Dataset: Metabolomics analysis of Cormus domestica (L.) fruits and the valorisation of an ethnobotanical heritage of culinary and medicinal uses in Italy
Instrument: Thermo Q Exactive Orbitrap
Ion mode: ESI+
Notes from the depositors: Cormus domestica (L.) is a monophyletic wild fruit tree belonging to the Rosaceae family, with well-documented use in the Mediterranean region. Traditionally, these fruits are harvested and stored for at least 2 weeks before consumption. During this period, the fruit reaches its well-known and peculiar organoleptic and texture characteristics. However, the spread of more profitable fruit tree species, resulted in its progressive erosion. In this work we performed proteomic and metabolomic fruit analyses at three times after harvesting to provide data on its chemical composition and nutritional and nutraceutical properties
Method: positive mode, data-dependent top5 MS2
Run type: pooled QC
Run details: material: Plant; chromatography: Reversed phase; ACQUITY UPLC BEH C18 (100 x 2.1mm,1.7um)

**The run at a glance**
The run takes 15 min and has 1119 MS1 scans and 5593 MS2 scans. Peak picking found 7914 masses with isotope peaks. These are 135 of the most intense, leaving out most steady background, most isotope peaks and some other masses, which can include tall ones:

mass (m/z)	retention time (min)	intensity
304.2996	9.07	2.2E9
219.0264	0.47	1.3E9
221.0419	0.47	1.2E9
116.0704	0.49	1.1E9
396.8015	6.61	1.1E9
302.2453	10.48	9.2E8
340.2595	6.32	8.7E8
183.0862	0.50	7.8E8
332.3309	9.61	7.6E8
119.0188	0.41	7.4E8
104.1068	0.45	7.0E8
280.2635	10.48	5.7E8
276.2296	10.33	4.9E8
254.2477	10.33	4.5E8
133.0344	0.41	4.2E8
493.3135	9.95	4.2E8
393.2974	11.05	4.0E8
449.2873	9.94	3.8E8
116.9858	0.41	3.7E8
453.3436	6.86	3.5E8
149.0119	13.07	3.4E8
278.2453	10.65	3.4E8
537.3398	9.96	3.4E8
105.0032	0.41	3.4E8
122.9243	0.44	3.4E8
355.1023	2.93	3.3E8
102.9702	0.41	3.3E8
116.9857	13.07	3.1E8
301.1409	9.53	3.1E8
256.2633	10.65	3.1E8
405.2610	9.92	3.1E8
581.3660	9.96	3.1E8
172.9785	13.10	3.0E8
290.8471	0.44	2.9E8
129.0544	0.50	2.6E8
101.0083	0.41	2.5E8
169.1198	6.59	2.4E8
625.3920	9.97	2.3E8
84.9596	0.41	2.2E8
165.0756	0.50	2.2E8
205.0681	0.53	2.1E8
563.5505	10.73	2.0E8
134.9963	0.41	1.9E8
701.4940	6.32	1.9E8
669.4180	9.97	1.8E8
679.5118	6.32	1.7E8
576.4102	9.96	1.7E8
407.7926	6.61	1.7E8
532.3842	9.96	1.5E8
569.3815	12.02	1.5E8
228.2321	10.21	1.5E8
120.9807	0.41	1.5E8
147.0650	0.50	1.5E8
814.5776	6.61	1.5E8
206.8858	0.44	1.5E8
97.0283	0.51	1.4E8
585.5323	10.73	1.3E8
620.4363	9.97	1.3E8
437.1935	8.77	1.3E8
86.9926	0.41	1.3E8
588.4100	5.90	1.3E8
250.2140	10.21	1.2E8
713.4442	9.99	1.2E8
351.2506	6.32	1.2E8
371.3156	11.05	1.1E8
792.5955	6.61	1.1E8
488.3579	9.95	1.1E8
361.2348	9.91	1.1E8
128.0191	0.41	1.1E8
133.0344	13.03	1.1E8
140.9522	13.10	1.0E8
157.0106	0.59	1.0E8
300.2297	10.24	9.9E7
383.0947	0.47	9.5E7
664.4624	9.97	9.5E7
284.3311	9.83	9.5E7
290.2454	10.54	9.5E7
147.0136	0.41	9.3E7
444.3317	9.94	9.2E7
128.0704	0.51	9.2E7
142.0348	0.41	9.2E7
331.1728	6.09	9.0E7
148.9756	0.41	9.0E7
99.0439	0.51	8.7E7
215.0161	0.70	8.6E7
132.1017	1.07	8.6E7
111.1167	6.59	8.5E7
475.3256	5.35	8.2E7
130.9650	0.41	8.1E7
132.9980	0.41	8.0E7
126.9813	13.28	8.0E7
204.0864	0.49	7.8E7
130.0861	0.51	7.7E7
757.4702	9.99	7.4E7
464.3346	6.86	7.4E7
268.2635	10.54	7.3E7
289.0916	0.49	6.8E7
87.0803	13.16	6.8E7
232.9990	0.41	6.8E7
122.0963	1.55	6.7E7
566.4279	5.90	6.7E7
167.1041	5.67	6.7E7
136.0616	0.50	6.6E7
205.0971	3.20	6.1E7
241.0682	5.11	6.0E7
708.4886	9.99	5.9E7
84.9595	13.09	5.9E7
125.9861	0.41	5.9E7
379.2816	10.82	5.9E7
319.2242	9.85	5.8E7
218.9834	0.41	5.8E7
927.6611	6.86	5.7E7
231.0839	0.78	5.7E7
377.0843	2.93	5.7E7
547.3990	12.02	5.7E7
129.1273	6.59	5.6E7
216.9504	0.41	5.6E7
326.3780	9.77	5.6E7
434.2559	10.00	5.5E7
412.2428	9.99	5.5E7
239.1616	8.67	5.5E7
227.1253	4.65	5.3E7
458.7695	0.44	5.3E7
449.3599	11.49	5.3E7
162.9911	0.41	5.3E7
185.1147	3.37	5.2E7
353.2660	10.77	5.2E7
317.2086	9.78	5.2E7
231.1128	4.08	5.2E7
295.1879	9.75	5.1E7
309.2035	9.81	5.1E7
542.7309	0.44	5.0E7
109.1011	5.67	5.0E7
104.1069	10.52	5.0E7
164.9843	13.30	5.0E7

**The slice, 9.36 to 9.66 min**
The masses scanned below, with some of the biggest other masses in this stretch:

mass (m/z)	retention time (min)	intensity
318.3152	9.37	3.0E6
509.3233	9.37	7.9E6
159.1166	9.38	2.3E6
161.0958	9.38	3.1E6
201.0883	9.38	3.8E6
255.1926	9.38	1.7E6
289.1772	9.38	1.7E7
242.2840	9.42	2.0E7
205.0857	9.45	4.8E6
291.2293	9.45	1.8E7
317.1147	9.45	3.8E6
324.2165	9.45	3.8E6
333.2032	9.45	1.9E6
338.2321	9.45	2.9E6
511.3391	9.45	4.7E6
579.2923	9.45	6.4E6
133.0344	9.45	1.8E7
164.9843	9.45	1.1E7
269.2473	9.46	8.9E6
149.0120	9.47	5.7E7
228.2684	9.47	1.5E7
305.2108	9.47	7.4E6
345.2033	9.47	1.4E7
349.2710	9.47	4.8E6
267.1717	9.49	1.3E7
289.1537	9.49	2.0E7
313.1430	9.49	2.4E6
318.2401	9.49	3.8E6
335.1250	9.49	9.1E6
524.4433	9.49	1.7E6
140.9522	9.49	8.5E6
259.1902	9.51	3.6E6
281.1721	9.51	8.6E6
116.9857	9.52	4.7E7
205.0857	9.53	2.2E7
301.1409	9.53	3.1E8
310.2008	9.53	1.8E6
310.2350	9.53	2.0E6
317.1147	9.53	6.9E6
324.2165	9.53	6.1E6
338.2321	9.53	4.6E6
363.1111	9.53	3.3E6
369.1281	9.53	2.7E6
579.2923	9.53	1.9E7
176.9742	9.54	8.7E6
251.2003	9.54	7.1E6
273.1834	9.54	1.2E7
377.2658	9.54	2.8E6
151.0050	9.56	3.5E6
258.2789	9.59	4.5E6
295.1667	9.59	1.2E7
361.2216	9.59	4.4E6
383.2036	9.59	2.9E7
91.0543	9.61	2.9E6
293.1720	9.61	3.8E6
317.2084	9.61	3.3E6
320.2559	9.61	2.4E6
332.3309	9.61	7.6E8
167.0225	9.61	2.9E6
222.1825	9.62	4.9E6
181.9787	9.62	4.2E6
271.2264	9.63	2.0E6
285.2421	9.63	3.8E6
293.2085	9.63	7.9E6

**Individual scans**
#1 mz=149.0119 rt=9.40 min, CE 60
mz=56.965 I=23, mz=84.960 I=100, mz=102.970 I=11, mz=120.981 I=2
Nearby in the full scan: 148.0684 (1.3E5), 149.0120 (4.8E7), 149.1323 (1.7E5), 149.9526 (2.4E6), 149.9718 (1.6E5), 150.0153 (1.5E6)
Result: Probably not a sample metabolite as such: calcium adduct ion, CaC3H9O4+.

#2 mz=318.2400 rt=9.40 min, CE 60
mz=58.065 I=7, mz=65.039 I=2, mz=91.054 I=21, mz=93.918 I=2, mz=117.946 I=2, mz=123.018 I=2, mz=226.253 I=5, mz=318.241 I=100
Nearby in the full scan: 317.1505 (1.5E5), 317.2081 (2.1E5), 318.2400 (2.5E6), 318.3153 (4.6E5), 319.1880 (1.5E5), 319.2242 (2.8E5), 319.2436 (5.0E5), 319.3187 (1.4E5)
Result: Fragments with one fitting formula: 91.054 C7H7+, 65.039 C5H5+, 58.065 C3H8N+. Tentative formulas, best first: C18H33NNaO2+, score 0.21. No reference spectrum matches.

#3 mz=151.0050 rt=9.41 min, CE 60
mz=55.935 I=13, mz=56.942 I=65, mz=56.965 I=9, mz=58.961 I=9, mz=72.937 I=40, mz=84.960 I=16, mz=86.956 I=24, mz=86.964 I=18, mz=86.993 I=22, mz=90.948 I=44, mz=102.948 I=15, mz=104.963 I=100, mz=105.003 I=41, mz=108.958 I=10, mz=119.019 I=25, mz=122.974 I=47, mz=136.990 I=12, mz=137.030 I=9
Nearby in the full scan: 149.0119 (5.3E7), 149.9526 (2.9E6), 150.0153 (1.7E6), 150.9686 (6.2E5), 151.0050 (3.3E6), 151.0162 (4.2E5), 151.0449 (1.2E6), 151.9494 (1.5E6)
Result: Reads as inorganic or metal-containing ion. The spectrum may be mixed.

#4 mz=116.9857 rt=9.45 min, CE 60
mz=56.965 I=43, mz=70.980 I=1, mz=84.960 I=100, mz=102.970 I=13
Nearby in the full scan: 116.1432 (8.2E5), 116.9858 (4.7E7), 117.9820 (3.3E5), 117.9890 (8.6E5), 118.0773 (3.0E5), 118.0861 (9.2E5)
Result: Reads as inorganic or metal-containing ion.

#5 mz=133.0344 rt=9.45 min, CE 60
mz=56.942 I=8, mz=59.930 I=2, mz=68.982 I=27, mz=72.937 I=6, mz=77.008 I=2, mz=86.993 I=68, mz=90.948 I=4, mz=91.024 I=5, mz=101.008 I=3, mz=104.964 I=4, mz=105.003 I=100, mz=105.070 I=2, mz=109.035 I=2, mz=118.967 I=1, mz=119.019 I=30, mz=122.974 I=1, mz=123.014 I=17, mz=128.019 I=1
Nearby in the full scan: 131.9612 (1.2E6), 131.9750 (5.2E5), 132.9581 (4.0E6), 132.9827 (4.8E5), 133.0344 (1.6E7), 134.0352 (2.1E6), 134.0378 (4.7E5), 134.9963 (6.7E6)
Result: Probably not a sample metabolite as such: magnesium adduct ion, MgC3H9O4+.

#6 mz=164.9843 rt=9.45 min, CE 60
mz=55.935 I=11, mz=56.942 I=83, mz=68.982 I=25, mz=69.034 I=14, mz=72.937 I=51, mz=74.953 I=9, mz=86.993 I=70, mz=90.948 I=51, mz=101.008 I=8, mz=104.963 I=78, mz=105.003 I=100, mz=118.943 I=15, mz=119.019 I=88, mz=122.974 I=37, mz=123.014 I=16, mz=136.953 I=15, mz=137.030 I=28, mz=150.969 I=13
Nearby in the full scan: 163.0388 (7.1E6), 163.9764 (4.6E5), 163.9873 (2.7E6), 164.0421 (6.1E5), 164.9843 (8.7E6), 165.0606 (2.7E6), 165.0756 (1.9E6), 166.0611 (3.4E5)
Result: Reads as inorganic or metal-containing ion.

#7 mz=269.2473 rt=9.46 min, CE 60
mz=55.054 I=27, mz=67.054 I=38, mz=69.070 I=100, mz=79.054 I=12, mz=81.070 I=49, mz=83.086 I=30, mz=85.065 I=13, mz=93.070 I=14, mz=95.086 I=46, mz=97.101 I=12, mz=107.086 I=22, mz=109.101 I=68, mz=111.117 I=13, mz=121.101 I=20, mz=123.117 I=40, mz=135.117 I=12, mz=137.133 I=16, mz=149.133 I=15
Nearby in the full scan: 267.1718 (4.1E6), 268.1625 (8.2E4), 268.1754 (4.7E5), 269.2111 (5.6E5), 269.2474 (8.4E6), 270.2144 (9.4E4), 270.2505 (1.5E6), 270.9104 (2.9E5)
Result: The ion is C17H33O2+.
Peaks: 55.054 C4H7+; 67.054 C5H7+; 69.070 C5H9+; 79.054 C6H7+; 81.070 C6H9+ loss of C11H24O2; 83.086 C6H11+ loss of C11H22O2; 85.065 C5H9O+ loss of C12H24O; 93.070 C7H9+; 95.086 C7H11+ loss of C10H22O2; 97.101 C7H13+ loss of C10H20O2; 107.086 C8H11+; 109.101 C8H13+ loss of C9H20O2; 111.117 C8H15+ loss of C9H18O2; 121.101 C9H13+; 123.117 C9H15+ loss of C8H18O2; 135.117 C10H15+; 137.133 C10H17+ loss of C7H16O2

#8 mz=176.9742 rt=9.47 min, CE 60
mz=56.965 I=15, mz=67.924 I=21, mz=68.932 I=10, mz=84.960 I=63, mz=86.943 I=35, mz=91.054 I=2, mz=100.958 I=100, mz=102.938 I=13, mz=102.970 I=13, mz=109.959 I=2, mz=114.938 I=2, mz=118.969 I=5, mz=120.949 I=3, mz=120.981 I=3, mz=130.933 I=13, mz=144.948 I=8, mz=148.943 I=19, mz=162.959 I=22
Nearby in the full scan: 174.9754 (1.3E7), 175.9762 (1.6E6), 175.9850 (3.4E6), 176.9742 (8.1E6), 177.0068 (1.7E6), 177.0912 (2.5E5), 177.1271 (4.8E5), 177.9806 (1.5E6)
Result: Reads as inorganic or metal-containing ion.

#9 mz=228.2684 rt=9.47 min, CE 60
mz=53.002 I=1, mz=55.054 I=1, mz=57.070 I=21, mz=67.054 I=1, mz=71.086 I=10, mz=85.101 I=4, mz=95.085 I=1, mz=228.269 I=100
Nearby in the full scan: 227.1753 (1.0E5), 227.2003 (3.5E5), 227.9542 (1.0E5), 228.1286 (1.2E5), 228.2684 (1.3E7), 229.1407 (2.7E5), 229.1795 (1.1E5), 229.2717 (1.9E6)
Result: The ion is C15H34N+. Likely class: Organonitrogen compounds.
Peaks: 55.054 C4H7+; 57.070 C4H9+ loss of C11H25N; 71.086 C5H11+ loss of C10H23N; 85.101 C6H13+ loss of C9H21N; 228.269 C15H34N+ precursor

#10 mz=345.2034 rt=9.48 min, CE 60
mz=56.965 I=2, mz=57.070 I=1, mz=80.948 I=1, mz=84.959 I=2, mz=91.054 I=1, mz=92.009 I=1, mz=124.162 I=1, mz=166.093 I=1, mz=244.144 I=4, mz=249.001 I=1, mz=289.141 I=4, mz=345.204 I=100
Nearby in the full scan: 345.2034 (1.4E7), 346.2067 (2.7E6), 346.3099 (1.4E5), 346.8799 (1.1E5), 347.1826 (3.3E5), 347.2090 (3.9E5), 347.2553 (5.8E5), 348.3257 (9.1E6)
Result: Tentative composition C19H30NaO4+. A better scan would help confirm this.
Peaks: 57.070 C4H9+; 91.054 C7H7+; 244.144 C14H21NaO2+•; 289.141 C15H22NaO4+ loss of C4H8; 345.204 C19H30NaO4+ precursor

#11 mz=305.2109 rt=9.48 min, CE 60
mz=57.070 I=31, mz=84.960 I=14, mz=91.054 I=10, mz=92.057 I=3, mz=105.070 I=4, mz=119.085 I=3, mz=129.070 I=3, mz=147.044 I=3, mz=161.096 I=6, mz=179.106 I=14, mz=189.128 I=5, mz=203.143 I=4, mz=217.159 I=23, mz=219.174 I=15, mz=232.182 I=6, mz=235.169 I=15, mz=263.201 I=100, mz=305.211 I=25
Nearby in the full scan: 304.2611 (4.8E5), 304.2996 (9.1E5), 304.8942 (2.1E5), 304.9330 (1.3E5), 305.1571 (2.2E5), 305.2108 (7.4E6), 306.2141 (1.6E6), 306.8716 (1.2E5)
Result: The ion is C19H29O3+.
Peaks: 57.070 C4H9+; 91.054 C7H7+; 105.070 C8H9+; 161.096 C11H13O+ loss of C8H16O2; 179.106 C11H15O2+ loss of C8H14O; 189.128 C13H17O+ loss of C6H12O2; 203.143 C14H19O+ loss of C5H10O2; 217.159 C15H21O+ loss of C4H8O2; 219.174 C15H23O+ loss of C4H6O2; 235.169 C15H23O2+ loss of C4H6O; 263.201 C17H27O2+ loss of C2H2O; 305.211 C19H29O3+ precursor

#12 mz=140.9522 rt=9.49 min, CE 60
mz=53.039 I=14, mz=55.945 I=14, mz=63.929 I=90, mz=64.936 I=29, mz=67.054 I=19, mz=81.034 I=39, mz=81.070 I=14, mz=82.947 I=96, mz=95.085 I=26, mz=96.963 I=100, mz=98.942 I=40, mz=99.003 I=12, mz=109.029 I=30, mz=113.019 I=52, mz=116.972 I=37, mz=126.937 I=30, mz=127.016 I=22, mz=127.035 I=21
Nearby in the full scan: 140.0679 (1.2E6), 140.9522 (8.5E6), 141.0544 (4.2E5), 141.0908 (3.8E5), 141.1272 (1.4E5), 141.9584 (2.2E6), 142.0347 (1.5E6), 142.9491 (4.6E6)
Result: Precursor loses C2H2O to 98.942, CO2 to 96.963. No confident formula. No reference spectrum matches.

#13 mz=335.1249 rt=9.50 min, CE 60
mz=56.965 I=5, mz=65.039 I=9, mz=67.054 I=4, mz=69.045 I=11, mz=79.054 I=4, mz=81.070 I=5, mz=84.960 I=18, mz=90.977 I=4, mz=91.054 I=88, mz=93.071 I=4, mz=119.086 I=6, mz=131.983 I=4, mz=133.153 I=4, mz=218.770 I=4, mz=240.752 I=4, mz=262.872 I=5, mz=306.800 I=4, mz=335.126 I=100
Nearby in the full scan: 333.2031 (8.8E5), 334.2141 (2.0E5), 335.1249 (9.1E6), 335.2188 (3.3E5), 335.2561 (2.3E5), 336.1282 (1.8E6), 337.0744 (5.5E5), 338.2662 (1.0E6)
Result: Likely Benzyl butyl phthalate, CCCCOC(=O)c1ccccc1C(=O)OCc1ccccc1 or a close isomer (C19H20O4, [M+Na]+).
Peaks: 65.039 C5H5+; 67.054 C5H7+; 79.054 C6H7+; 81.070 C6H9+; 91.054 C7H7+; 93.071 C7H9+; 119.086 C9H11+; 335.126 C19H20NaO4+ precursor

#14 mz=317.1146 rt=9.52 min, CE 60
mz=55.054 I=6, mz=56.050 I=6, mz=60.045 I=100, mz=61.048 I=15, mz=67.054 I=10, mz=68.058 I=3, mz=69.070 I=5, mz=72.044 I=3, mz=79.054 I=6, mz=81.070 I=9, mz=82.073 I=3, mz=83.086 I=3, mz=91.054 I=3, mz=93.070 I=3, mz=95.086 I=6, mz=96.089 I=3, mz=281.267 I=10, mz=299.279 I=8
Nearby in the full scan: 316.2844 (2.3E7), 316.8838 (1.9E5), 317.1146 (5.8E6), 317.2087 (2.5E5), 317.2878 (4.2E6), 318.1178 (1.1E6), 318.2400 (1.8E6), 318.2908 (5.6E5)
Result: Tentative composition C19H18NaO3+. This ion alone may not settle the call. Much of the strong signal is not assigned to this ion.

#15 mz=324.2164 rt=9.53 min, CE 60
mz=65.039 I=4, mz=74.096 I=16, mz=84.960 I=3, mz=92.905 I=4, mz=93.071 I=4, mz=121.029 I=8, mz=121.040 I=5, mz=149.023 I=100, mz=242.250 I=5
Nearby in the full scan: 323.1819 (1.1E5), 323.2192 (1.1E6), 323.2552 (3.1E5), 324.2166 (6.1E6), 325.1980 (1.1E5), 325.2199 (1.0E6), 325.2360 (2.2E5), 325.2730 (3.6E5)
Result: Tentative composition C18H30NO4+. Likely class: Benzene and substituted derivatives.
Peaks: 65.039 C5H5+; 74.096 C4H12N+; 121.029 C7H5O2+; 149.023 C8H5O3+

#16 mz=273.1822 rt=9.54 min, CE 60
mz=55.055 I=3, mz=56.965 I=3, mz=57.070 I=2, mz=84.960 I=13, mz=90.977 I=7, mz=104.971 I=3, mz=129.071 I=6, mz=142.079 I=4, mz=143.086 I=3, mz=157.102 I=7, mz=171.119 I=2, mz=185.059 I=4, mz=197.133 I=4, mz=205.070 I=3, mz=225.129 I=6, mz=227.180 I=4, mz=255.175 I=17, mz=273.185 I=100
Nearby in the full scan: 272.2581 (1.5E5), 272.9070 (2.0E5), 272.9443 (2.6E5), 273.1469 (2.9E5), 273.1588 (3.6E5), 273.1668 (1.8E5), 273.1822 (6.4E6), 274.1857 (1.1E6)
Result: Fragments with one fitting formula: 57.070 C4H9+, 55.055 C4H7+. No confident formula. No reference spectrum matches.

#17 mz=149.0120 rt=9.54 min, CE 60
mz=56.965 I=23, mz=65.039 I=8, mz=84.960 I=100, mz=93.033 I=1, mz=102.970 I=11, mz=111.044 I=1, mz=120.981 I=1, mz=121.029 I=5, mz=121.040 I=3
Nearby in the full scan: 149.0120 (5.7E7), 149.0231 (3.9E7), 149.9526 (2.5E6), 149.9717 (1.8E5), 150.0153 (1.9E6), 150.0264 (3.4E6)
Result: Probably not a sample metabolite as such: calcium adduct ion, CaC3H9O4+. A better scan would help confirm this.

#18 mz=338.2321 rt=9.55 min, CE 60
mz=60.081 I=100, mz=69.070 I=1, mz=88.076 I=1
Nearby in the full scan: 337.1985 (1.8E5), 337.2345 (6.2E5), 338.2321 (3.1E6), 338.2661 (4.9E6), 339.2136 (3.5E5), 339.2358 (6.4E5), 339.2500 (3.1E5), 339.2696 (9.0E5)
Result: Tentative composition C19H32NO4+. The spectrum may be mixed.
Peaks: 60.081 C3H10N+

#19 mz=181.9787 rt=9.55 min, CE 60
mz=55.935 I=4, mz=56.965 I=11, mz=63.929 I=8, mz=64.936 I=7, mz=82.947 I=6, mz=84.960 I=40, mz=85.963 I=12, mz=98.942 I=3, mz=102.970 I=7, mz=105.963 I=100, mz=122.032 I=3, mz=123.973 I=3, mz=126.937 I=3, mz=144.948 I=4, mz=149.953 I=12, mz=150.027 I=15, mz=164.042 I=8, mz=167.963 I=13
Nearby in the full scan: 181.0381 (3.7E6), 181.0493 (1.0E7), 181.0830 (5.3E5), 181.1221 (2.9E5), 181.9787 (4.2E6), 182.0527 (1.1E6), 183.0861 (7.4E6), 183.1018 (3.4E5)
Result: Reads as inorganic or metal-containing ion.

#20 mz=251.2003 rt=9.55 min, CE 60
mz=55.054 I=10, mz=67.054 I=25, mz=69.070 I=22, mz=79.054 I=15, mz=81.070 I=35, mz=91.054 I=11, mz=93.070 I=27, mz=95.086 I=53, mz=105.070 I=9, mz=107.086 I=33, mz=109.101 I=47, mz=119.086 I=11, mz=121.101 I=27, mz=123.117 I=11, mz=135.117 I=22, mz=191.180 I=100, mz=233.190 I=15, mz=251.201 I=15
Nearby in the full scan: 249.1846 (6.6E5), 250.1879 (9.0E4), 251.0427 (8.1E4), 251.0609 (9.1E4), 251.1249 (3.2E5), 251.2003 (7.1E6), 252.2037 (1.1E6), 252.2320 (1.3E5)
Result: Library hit: Sclareolide; C16H26O2; [M+H]+; CC1(C)CCCC2(C)C1CCC1(C)OC(=O)CC12. No standard was run, so an isomer is possible.
Peaks: 55.054 C4H7+ loss of C12H20O2; 67.054 C5H7+ loss of C11H20O2; 69.070 C5H9+ loss of C11H18O2; 79.054 C6H7+ loss of C10H20O2; 81.070 C6H9+ loss of C10H18O2; 91.054 C7H7+ loss of C9H20O2; 93.070 C7H9+ loss of C9H18O2; 95.086 C7H11+ loss of C9H16O2; 105.070 C8H9+ loss of C8H18O2; 107.086 C8H11+ loss of C8H16O2; 109.101 C8H13+ loss of C8H14O2; 119.086 C9H11+ loss of C7H16O2; 121.101 C9H13+ loss of C7H14O2; 123.117 C9H15+ loss of C7H12O2; 135.117 C10H15+ loss of C6H12O2; 191.180 C14H23+ loss of C2H4O2; 233.190 C16H25O+ loss of H2O; 251.201 C16H27O2+ precursor

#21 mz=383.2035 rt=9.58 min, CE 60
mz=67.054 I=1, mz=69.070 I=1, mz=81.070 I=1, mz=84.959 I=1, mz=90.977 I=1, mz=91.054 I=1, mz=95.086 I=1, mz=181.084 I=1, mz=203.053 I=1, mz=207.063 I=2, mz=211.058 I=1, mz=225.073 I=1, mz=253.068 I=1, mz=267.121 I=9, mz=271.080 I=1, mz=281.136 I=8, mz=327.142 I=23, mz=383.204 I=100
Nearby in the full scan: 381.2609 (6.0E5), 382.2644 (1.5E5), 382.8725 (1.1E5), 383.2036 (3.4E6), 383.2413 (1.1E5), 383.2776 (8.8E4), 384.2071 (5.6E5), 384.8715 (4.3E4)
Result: Likely Tributyl citrate, CCCCOC(=O)CC(O)(CC(=O)OCCCC)C(=O)OCCCC (C18H32O7, [M+Na]+). Likely class: Carboxylic acids and derivatives.
Peaks: 67.054 C5H7+; 69.070 C5H9+; 81.070 C6H9+; 91.054 C7H7+; 203.053 C6H12NaO6+ loss of C12H20O; 207.063 C9H12NaO4+ loss of C9H20O3; 225.073 C9H14NaO5+ loss of C9H18O2; 253.068 C10H14NaO6+ loss of C8H18O; 267.121 C12H20NaO5+ loss of C6H12O2; 281.136 C13H22NaO5+ loss of C5H10O2; 327.142 C14H24NaO7+ loss of C4H8; 383.204 C18H32NaO7+ precursor
Structure candidates for C18H32O7 [M+Na]+, most likely first: 87% Tributyl citrate, CCCCOC(=O)CC(O)(CC(=O)OCCCC)C(=O)OCCCC; 6% tris(2-methylpropyl) 2-hydroxypropane-1,2,3-tricarboxylate, CC(C)COC(=O)CC(O)(CC(=O)OCC(C)C)C(=O)OCC(C)C; 7% something else

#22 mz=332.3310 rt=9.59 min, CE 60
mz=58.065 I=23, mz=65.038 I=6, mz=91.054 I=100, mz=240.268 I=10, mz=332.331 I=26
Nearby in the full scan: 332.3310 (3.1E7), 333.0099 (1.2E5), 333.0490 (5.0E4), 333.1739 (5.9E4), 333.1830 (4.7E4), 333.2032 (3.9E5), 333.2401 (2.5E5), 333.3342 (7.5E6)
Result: Benzyl-dimethyl-tetradecylammonium, CCCCCCCCCCCCCC[N+](C)(C)Cc1ccccc1 or a close isomer (C23H42N, [M]+). Likely class: Benzene and substituted derivatives.
Peaks: 58.065 C3H8N+; 65.038 C5H5+; 91.054 C7H7+; 240.268 C16H34N+ loss of C7H8; 332.331 C23H42N+ precursor

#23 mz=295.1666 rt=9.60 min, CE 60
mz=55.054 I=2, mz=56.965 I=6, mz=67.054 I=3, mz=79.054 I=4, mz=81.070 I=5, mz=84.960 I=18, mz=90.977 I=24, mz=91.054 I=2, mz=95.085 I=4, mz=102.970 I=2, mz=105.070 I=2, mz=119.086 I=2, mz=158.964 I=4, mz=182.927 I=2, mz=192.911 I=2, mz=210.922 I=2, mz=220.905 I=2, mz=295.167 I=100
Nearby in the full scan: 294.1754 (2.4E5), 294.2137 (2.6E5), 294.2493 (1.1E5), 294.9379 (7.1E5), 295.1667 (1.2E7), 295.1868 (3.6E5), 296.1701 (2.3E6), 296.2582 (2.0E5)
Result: Tentative composition C18H24NaO2+. This ion alone may not settle the call.

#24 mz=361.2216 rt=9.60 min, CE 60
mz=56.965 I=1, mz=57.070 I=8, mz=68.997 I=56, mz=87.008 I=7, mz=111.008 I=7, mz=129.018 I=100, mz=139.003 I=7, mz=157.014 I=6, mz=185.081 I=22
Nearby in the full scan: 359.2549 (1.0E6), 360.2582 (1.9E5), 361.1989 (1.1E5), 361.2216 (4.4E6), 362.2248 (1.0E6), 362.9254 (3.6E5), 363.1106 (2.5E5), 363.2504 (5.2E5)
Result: Comes out with scan 21, and together they fit one molecule, C18H32O7, as [M+Na]+ there and [M+H]+ here. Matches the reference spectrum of Tributyl citrate. Formula C18H32O7, ion [M+H]+, structure CCCCOC(=O)CC(O)(CC(=O)OCCCC)C(=O)OCCCC.
Peaks: 57.070 C4H9+ from *CCCC; 68.997 C3HO2+; 87.008 C3H3O3+; 111.008 C5H3O3+; 129.018 C5H5O4+; 157.014 C6H5O5+; 185.081 C9H13O4+ loss of C9H20O3

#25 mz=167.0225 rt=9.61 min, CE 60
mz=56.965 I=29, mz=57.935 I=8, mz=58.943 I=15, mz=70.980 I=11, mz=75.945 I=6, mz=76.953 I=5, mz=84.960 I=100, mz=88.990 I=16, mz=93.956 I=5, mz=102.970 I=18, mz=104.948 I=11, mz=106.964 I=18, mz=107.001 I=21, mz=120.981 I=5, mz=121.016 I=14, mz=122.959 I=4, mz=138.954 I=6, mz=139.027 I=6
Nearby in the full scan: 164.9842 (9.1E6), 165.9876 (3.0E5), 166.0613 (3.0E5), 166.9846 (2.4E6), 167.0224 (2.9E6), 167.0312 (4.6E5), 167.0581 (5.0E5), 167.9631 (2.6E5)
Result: Reads as inorganic or metal-containing ion. The spectrum may be mixed.

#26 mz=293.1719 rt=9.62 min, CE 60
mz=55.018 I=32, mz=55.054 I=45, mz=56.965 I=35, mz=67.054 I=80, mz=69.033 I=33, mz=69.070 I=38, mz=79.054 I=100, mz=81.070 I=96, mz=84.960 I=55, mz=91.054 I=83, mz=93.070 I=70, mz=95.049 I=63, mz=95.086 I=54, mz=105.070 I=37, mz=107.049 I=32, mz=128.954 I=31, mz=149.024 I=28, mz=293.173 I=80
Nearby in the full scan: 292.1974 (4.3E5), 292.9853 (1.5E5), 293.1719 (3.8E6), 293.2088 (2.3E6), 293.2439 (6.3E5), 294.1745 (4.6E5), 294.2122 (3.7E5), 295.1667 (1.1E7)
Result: Tentative composition C15H26NaO4+. The call may need more than this one scan.
Peaks: 55.018 C3H3O+; 55.054 C4H7+; 67.054 C5H7+; 69.033 C4H5O+; 69.070 C5H9+; 79.054 C6H7+; 81.070 C6H9+; 91.054 C7H7+; 93.070 C7H9+; 95.049 C6H7O+ loss of C9H19NaO3; 95.086 C7H11+ loss of C8H15NaO4; 105.070 C8H9+; 107.049 C7H7O+; 293.173 C15H26NaO4+ precursor

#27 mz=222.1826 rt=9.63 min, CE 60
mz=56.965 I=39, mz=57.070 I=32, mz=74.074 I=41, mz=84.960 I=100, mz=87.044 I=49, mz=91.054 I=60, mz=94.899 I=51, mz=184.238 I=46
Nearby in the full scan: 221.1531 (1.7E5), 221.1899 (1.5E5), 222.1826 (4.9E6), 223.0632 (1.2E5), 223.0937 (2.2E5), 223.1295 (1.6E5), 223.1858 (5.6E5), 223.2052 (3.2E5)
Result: The ion is C12H25NNaO+. This ion alone may not settle the call. Much of the strong signal is not assigned to this ion.

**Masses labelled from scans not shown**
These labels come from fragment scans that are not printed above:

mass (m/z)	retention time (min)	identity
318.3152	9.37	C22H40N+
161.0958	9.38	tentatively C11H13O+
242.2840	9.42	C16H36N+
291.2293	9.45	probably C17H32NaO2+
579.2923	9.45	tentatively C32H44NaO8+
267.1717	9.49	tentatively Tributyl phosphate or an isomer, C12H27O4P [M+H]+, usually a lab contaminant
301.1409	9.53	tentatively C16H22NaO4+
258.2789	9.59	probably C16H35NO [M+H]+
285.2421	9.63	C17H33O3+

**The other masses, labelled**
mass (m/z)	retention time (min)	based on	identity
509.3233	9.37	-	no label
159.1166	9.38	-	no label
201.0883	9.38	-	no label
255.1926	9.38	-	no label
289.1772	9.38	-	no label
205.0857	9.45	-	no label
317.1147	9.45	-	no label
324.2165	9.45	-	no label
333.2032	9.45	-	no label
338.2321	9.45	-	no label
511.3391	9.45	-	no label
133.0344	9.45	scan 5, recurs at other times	probably a magnesium adduct ion (perhaps background, or a peak's tail)
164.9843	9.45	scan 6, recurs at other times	probably an inorganic or metal-containing ion (perhaps background, or a peak's tail)
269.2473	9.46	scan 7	C17H33O2+
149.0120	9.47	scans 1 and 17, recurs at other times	probably a calcium adduct ion (perhaps background, or a peak's tail)
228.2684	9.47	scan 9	C15H34N+
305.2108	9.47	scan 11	C19H29O3+
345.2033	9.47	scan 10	tentatively C19H30NaO4+
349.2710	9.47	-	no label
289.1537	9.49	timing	probably [M+Na]+ of the molecule that gives 267.1717 (tentatively Tributyl phosphate or an isomer), usually a lab contaminant
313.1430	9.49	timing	probably [M+H]+ of the molecule that gives 335.1250 (likely Benzyl butyl phthalate or an isomer), usually a lab contaminant
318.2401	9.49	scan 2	no label
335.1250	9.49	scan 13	likely Benzyl butyl phthalate or an isomer, C19H20O4 [M+Na]+, usually a lab contaminant
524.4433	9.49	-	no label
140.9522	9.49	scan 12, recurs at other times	no label (perhaps background, or a peak's tail)
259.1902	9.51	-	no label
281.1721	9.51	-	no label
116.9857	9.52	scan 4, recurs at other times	probably an inorganic or metal-containing ion (perhaps background, or a peak's tail)
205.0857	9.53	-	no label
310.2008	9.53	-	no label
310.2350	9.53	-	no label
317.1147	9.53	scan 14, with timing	tentatively C19H18NaO3+ (the spectrum may be mixed), though it may just be [M+K]+ of the molecule that gives 301.1409 (tentatively C16H22O4)
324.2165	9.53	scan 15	tentatively C18H30NO4+
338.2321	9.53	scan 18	tentatively C19H32NO4+ (the spectrum may be mixed)
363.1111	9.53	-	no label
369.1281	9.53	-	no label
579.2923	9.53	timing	probably [2M+Na]+ of the molecule that gives 301.1409 (tentatively C16H22O4)
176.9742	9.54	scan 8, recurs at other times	probably an inorganic or metal-containing ion (perhaps background, or a peak's tail)
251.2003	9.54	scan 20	putatively Sclareolide, C16H26O2 [M+H]+
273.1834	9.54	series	probably an ethoxylated polymer, one of a series 44.026 Da apart in neutral mass
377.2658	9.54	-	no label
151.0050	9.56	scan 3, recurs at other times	probably an inorganic or metal-containing ion (perhaps background, or a peak's tail)
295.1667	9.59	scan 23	tentatively C18H24NaO2+
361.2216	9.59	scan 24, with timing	probably [M+H]+ of the molecule that gives 383.2036 (likely Tributyl citrate), usually a lab contaminant
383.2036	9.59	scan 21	likely Tributyl citrate, C18H32O7 [M+Na]+, usually a lab contaminant
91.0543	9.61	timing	probably an in-source fragment of the molecule that gives 332.3309 (Benzyl-dimethyl-tetradecylammonium or an isomer), usually a lab contaminant
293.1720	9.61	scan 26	tentatively C15H26NaO4+
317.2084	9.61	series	probably an ethoxylated polymer, one of a series 44.026 Da apart in neutral mass
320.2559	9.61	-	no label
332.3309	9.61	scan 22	Benzyl-dimethyl-tetradecylammonium or an isomer, C23H42N [M]+, usually a lab contaminant
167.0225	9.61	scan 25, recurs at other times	probably an inorganic or metal-containing ion (perhaps background, or a peak's tail)
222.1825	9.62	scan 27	probably C12H25NNaO+ (the spectrum may be mixed)
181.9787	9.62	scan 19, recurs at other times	probably an inorganic or metal-containing ion (perhaps background, or a peak's tail)
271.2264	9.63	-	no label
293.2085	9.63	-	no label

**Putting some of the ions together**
- At 9.49 min, 2 masses probably come from one molecule, likely Benzyl butyl phthalate or an isomer (C19H20O4), usually a lab contaminant: 335.1250 [M+Na]+ and 313.1430 [M+H]+.
- At 9.49 min, 2 masses probably come from one molecule, tentatively Tributyl phosphate or an isomer (C12H27O4P), usually a lab contaminant: 267.1717 [M+H]+ and 289.1537 [M+Na]+.
- At 9.53 min, 2 masses probably come from one molecule, C16H22O4: 301.1409 [M+Na]+ and 579.2923 [2M+Na]+.
- At 9.59 min, 2 masses probably come from one molecule, likely Tributyl citrate (C18H32O7), usually a lab contaminant: 383.2036 [M+Na]+ and 361.2216 [M+H]+.
- At 9.61 min, 2 masses probably come from one molecule, Benzyl-dimethyl-tetradecylammonium or an isomer (C23H42N), usually a lab contaminant: 332.3309 [M]+ and 91.0543 fragment.